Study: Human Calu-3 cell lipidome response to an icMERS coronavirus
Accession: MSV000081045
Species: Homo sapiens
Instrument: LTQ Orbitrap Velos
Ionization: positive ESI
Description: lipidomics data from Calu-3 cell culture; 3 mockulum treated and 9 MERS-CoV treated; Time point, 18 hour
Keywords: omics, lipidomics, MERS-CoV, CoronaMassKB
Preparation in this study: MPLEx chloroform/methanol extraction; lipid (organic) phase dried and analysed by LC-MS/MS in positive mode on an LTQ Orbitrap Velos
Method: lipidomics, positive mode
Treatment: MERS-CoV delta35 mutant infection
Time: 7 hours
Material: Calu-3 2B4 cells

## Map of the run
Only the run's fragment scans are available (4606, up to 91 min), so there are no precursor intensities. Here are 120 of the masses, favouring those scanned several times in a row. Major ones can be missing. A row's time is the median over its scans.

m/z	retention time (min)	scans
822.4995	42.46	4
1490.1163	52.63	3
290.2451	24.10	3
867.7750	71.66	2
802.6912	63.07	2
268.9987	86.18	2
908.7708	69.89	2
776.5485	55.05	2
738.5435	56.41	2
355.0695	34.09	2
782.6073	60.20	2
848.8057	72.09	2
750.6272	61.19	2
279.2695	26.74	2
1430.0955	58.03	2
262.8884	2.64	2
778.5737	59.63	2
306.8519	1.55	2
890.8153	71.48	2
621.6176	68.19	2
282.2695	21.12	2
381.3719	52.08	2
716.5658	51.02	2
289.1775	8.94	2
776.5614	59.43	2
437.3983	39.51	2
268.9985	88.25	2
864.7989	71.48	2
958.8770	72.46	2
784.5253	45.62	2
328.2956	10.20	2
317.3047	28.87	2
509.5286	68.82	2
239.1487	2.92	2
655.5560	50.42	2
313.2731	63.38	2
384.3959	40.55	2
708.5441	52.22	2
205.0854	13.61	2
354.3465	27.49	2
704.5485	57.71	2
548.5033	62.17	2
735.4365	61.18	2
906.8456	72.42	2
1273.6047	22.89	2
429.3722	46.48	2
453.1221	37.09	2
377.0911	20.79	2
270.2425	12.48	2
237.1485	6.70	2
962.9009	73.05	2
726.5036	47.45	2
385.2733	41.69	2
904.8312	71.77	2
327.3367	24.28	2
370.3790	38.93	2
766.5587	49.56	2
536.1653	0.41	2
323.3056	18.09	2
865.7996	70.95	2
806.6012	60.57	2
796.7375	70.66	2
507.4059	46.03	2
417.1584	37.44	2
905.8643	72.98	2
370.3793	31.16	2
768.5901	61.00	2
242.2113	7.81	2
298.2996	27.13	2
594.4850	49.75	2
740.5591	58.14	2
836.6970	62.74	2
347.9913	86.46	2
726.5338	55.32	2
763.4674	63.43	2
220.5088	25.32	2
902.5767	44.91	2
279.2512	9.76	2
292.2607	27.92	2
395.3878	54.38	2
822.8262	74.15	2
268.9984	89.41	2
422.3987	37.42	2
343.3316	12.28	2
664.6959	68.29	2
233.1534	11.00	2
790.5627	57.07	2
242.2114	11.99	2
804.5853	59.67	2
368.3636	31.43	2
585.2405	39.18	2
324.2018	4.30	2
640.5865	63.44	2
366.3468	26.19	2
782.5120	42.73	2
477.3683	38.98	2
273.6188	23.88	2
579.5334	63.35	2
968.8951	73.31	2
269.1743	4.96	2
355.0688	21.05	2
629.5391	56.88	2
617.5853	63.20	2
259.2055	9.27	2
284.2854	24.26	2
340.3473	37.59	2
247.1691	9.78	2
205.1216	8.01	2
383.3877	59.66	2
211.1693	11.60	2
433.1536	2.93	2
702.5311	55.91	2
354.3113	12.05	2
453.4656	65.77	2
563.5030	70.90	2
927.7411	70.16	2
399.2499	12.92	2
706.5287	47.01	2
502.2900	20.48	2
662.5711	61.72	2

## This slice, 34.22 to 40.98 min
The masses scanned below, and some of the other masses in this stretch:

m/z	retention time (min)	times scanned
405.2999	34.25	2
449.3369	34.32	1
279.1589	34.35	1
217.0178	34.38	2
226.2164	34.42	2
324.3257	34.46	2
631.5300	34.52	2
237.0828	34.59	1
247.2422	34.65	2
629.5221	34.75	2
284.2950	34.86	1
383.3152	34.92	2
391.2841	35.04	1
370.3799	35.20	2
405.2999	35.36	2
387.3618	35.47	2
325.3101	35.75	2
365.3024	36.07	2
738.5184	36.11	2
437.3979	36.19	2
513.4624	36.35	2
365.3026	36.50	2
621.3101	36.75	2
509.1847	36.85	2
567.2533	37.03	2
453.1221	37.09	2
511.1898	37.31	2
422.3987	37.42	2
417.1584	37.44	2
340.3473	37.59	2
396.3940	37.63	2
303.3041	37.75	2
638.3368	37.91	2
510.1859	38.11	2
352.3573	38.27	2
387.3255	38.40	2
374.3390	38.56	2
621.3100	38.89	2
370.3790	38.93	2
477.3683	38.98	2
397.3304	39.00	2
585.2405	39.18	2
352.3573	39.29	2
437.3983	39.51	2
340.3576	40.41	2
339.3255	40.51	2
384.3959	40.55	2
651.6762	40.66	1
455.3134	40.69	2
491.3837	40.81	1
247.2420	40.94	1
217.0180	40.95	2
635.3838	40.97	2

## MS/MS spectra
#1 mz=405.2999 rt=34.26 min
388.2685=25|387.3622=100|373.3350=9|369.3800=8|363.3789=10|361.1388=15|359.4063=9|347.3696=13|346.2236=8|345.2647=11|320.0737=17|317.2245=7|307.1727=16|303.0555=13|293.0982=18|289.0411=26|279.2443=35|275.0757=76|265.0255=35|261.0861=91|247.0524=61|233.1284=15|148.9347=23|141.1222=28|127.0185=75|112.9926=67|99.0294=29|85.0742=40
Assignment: Ion formula probably C25H41O4+. A better scan would help confirm this. Some main peaks are unassigned, so the spectrum may be mixed.

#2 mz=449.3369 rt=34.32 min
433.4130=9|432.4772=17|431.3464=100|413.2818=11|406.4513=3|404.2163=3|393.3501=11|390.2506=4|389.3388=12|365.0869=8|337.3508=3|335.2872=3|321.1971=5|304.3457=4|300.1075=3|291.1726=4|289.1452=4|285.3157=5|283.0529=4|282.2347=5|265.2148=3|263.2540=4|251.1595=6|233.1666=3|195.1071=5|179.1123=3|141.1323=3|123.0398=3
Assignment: Ion formula probably C26H45N2O4+. A better scan would help confirm this. Some main peaks are unassigned, so the spectrum may be mixed.

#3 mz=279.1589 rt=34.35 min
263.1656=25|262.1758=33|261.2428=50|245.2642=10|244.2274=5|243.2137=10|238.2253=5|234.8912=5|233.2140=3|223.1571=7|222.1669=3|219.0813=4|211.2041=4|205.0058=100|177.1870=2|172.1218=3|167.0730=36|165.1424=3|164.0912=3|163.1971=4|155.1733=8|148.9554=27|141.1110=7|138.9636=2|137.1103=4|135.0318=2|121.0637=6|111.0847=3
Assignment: Ion formula probably C16H23O4+. A better scan would help confirm this. Some main peaks are unassigned, so the spectrum may be mixed.

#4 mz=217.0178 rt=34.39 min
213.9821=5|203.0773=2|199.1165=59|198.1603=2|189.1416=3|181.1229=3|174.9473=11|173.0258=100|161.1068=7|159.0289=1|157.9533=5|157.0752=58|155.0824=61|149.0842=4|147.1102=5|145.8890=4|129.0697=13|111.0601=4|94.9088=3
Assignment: No annotation.

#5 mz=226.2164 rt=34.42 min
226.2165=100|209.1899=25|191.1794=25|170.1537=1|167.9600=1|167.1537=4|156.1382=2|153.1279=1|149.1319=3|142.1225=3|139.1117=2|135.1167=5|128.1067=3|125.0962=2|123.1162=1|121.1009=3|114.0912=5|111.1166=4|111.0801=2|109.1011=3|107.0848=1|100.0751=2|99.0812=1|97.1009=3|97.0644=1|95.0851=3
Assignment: Composition C14H28NO+; not identified further. Class: Fatty Acyls.
Peak assignments: 226.2165 C14H28NO+ precursor | 209.1899 C14H25O+ loss of NH3 | 191.1794 C14H23+ loss of H2O + NH3 | 170.1537 C10H20NO+ loss of C4H8 | 156.1382 C9H18NO+ loss of C5H10 | 153.1279 C10H17O+ loss of C4H11N | 149.1319 C11H17+ | 142.1225 C8H16NO+ loss of C6H12 | 139.1117 C9H15O+ loss of C5H13N | 128.1067 C7H14NO+ loss of C7H14 | 125.0962 C8H13O+ | 121.1009 C9H13+ | 114.0912 C6H12NO+ | 111.1166 C8H15+ | 111.0801 C7H11O+ | 109.1011 C8H13+ | 107.0848 C8H11+ | 100.0751 C5H10NO+ | 97.1009 C7H13+ | 97.0644 C6H9O+ | 95.0851 C7H11+

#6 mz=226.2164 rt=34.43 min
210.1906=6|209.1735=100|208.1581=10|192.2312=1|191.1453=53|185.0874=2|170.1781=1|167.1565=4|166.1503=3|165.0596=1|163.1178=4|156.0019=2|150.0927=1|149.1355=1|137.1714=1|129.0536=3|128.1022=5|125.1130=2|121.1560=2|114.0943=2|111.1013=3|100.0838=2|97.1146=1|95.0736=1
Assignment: Composition C14H28NO+; not identified further. A better scan would help confirm this. Some main peaks are unassigned, so the spectrum may be mixed.

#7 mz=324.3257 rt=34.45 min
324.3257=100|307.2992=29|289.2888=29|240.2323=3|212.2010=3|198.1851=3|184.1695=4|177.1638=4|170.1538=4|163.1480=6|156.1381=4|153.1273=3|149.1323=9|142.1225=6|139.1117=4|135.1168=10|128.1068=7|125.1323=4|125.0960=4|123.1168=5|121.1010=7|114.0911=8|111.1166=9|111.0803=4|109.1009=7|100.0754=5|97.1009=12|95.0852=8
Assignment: C21H42NO+; most likely C21H41NO as [M+H]+. No structure assigned. Class: Fatty Acyls.
Peak assignments: 324.3257 C21H42NO+ precursor | 307.2992 C21H39O+ loss of NH3 | 289.2888 C21H37+ loss of H2O + NH3 | 240.2323 C15H30NO+ loss of C6H12 | 212.2010 C13H26NO+ | 198.1851 C12H24NO+ | 184.1695 C11H22NO+ | 177.1638 C13H21+ | 170.1538 C10H20NO+ | 163.1480 C12H19+ | 156.1381 C9H18NO+ | 153.1273 C10H17O+ | 149.1323 C11H17+ | 142.1225 C8H16NO+ | 139.1117 C9H15O+ | 135.1168 C10H15+ | 128.1068 C7H14NO+ | 125.1323 C9H17+ | 125.0960 C8H13O+ | 123.1168 C9H15+ | 121.1010 C9H13+ | 114.0911 C6H12NO+ | 111.1166 C8H15+ | 111.0803 C7H11O+ | 109.1009 C8H13+ | 100.0754 C5H10NO+ | 97.1009 C7H13+ | 95.0852 C7H11+

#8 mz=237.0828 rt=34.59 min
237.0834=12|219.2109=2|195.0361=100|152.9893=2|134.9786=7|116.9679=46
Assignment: Likely inorganic or metal-containing ion.

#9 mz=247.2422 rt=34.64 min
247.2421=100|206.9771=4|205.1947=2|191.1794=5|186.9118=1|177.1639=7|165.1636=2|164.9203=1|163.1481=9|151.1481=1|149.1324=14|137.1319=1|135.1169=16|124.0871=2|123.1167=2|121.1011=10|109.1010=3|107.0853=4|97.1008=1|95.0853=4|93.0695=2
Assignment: Composition C18H31+; not identified further.
Peak assignments: 247.2421 C18H31+ precursor | 205.1947 C15H25+ loss of C3H6 | 191.1794 C14H23+ loss of C4H8 | 177.1639 C13H21+ loss of C5H10 | 165.1636 C12H21+ loss of C6H10 | 163.1481 C12H19+ loss of C6H12 | 151.1481 C11H19+ loss of C7H12 | 149.1324 C11H17+ loss of C7H14 | 137.1319 C10H17+ | 135.1169 C10H15+ | 123.1167 C9H15+ | 121.1011 C9H13+ | 109.1010 C8H13+ | 107.0853 C8H11+ | 97.1008 C7H13+ | 95.0853 C7H11+ | 93.0695 C7H9+

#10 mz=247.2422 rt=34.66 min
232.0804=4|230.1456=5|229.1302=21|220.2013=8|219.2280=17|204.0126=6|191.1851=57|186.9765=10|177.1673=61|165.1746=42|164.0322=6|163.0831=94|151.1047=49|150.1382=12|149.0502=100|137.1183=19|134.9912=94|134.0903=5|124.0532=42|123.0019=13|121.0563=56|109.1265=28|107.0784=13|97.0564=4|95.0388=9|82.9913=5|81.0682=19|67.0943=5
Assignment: Composition C18H31+; not identified further. A better scan would help confirm this. Some main peaks are unassigned, so the spectrum may be mixed.

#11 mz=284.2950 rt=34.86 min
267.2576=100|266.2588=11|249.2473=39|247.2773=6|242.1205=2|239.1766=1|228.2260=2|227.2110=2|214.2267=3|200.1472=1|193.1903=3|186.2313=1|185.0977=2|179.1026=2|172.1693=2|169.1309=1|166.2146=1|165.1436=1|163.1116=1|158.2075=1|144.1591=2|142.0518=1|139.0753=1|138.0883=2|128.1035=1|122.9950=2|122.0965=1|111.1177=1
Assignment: Ion formula probably C18H38NO+. A better scan would help confirm this.

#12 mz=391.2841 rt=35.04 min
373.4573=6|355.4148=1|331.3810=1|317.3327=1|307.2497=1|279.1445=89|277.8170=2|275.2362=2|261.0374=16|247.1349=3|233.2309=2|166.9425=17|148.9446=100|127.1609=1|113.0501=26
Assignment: Ion formula probably C24H39O4+. A better scan would help confirm this. Some main peaks are unassigned, so the spectrum may be mixed.

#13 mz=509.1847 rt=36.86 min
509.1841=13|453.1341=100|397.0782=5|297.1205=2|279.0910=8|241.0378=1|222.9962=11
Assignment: Candidate ion formulas, none certain: C26H29N4O5S+, score 0.15.

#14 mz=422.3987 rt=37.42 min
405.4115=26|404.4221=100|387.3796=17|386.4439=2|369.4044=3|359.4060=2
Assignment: Ion formula probably C27H52NO2+. A better scan would help confirm this. Some main peaks are unassigned, so the spectrum may be mixed.

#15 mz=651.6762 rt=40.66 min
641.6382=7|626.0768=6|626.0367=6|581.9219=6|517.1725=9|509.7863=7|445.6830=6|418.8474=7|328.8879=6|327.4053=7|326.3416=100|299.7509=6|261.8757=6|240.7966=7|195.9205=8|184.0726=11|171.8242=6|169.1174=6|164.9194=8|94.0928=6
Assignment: Ion formula probably C42H87N2O2+. A better scan would help confirm this.
Peak assignments: 326.3416 C21H44NO+

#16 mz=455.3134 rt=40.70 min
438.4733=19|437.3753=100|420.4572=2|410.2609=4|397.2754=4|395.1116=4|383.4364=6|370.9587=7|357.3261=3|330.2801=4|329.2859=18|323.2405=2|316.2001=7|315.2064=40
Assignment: Ion formula probably C27H44NaO4+. A better scan would help confirm this.

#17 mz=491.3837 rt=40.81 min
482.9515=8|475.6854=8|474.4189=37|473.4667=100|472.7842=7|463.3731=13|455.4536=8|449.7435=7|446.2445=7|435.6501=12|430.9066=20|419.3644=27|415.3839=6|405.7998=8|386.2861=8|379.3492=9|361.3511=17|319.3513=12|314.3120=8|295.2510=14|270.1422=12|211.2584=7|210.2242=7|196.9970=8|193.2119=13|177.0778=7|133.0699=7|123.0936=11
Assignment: Ion formula probably C29H51N2O4+. A better scan would help confirm this.

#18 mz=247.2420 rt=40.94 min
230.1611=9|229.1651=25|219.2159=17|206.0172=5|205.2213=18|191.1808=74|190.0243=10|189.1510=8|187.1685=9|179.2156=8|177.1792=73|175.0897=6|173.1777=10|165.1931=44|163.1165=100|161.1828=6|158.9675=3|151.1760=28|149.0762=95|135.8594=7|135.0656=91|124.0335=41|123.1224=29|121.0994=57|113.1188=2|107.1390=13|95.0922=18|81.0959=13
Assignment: Composition C18H31+; not identified further. A better scan would help confirm this. Some main peaks are unassigned, so the spectrum may be mixed.

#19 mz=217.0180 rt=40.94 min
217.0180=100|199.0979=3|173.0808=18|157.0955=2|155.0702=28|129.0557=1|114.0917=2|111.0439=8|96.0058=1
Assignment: Fragments with one fitting formula: 111.0439 C6H7O2+.

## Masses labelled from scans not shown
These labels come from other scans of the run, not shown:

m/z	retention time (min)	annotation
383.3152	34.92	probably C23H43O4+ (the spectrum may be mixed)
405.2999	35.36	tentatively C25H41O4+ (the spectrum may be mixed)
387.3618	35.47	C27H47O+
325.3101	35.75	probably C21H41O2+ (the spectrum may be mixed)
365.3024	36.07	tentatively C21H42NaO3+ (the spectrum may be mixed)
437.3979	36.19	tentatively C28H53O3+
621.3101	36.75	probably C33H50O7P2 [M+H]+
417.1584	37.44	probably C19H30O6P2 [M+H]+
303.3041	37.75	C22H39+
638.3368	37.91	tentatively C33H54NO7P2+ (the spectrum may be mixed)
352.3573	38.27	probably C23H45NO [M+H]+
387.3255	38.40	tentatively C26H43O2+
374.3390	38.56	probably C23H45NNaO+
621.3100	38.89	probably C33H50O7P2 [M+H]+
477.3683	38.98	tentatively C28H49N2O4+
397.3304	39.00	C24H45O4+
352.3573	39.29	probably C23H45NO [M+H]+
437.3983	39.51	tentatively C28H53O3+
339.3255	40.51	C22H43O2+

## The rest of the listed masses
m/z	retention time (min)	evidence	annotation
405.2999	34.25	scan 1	tentatively C25H41O4+ (the spectrum may be mixed)
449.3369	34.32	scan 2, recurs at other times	tentatively C26H45N2O4+ (the spectrum may be mixed) (perhaps background, or a peak's tail)
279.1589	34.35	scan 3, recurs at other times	tentatively C16H23O4+ (the spectrum may be mixed) (perhaps background, or a peak's tail)
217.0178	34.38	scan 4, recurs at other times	no label (perhaps background, or a peak's tail)
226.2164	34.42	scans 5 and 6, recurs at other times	C14H28NO+ (perhaps background, or a peak's tail)
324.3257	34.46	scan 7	probably C21H41NO [M+H]+
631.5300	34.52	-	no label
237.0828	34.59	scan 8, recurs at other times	probably an inorganic or metal-containing ion (perhaps background, or a peak's tail)
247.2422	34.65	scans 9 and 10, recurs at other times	C18H31+ (perhaps background, or a peak's tail)
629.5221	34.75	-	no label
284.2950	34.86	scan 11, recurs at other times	tentatively C18H38NO+ (perhaps background, or a peak's tail)
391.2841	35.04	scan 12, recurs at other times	tentatively C24H39O4+ (the spectrum may be mixed) (perhaps background, or a peak's tail)
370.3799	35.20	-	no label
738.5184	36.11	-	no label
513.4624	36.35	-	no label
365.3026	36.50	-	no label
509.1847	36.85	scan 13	no label
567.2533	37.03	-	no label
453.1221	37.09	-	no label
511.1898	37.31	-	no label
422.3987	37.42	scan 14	tentatively C27H52NO2+ (the spectrum may be mixed)
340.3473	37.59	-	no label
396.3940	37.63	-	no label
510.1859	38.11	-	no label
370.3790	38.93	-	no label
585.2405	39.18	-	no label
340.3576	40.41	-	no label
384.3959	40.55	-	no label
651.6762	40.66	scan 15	tentatively C42H87N2O2+
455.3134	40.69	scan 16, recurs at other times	tentatively C27H44NaO4+ (perhaps background, or a peak's tail)
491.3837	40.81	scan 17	tentatively C29H51N2O4+
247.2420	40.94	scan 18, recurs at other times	probably C18H31+ (the spectrum may be mixed) (perhaps background, or a peak's tail)
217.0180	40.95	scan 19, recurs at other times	no label (perhaps background, or a peak's tail)
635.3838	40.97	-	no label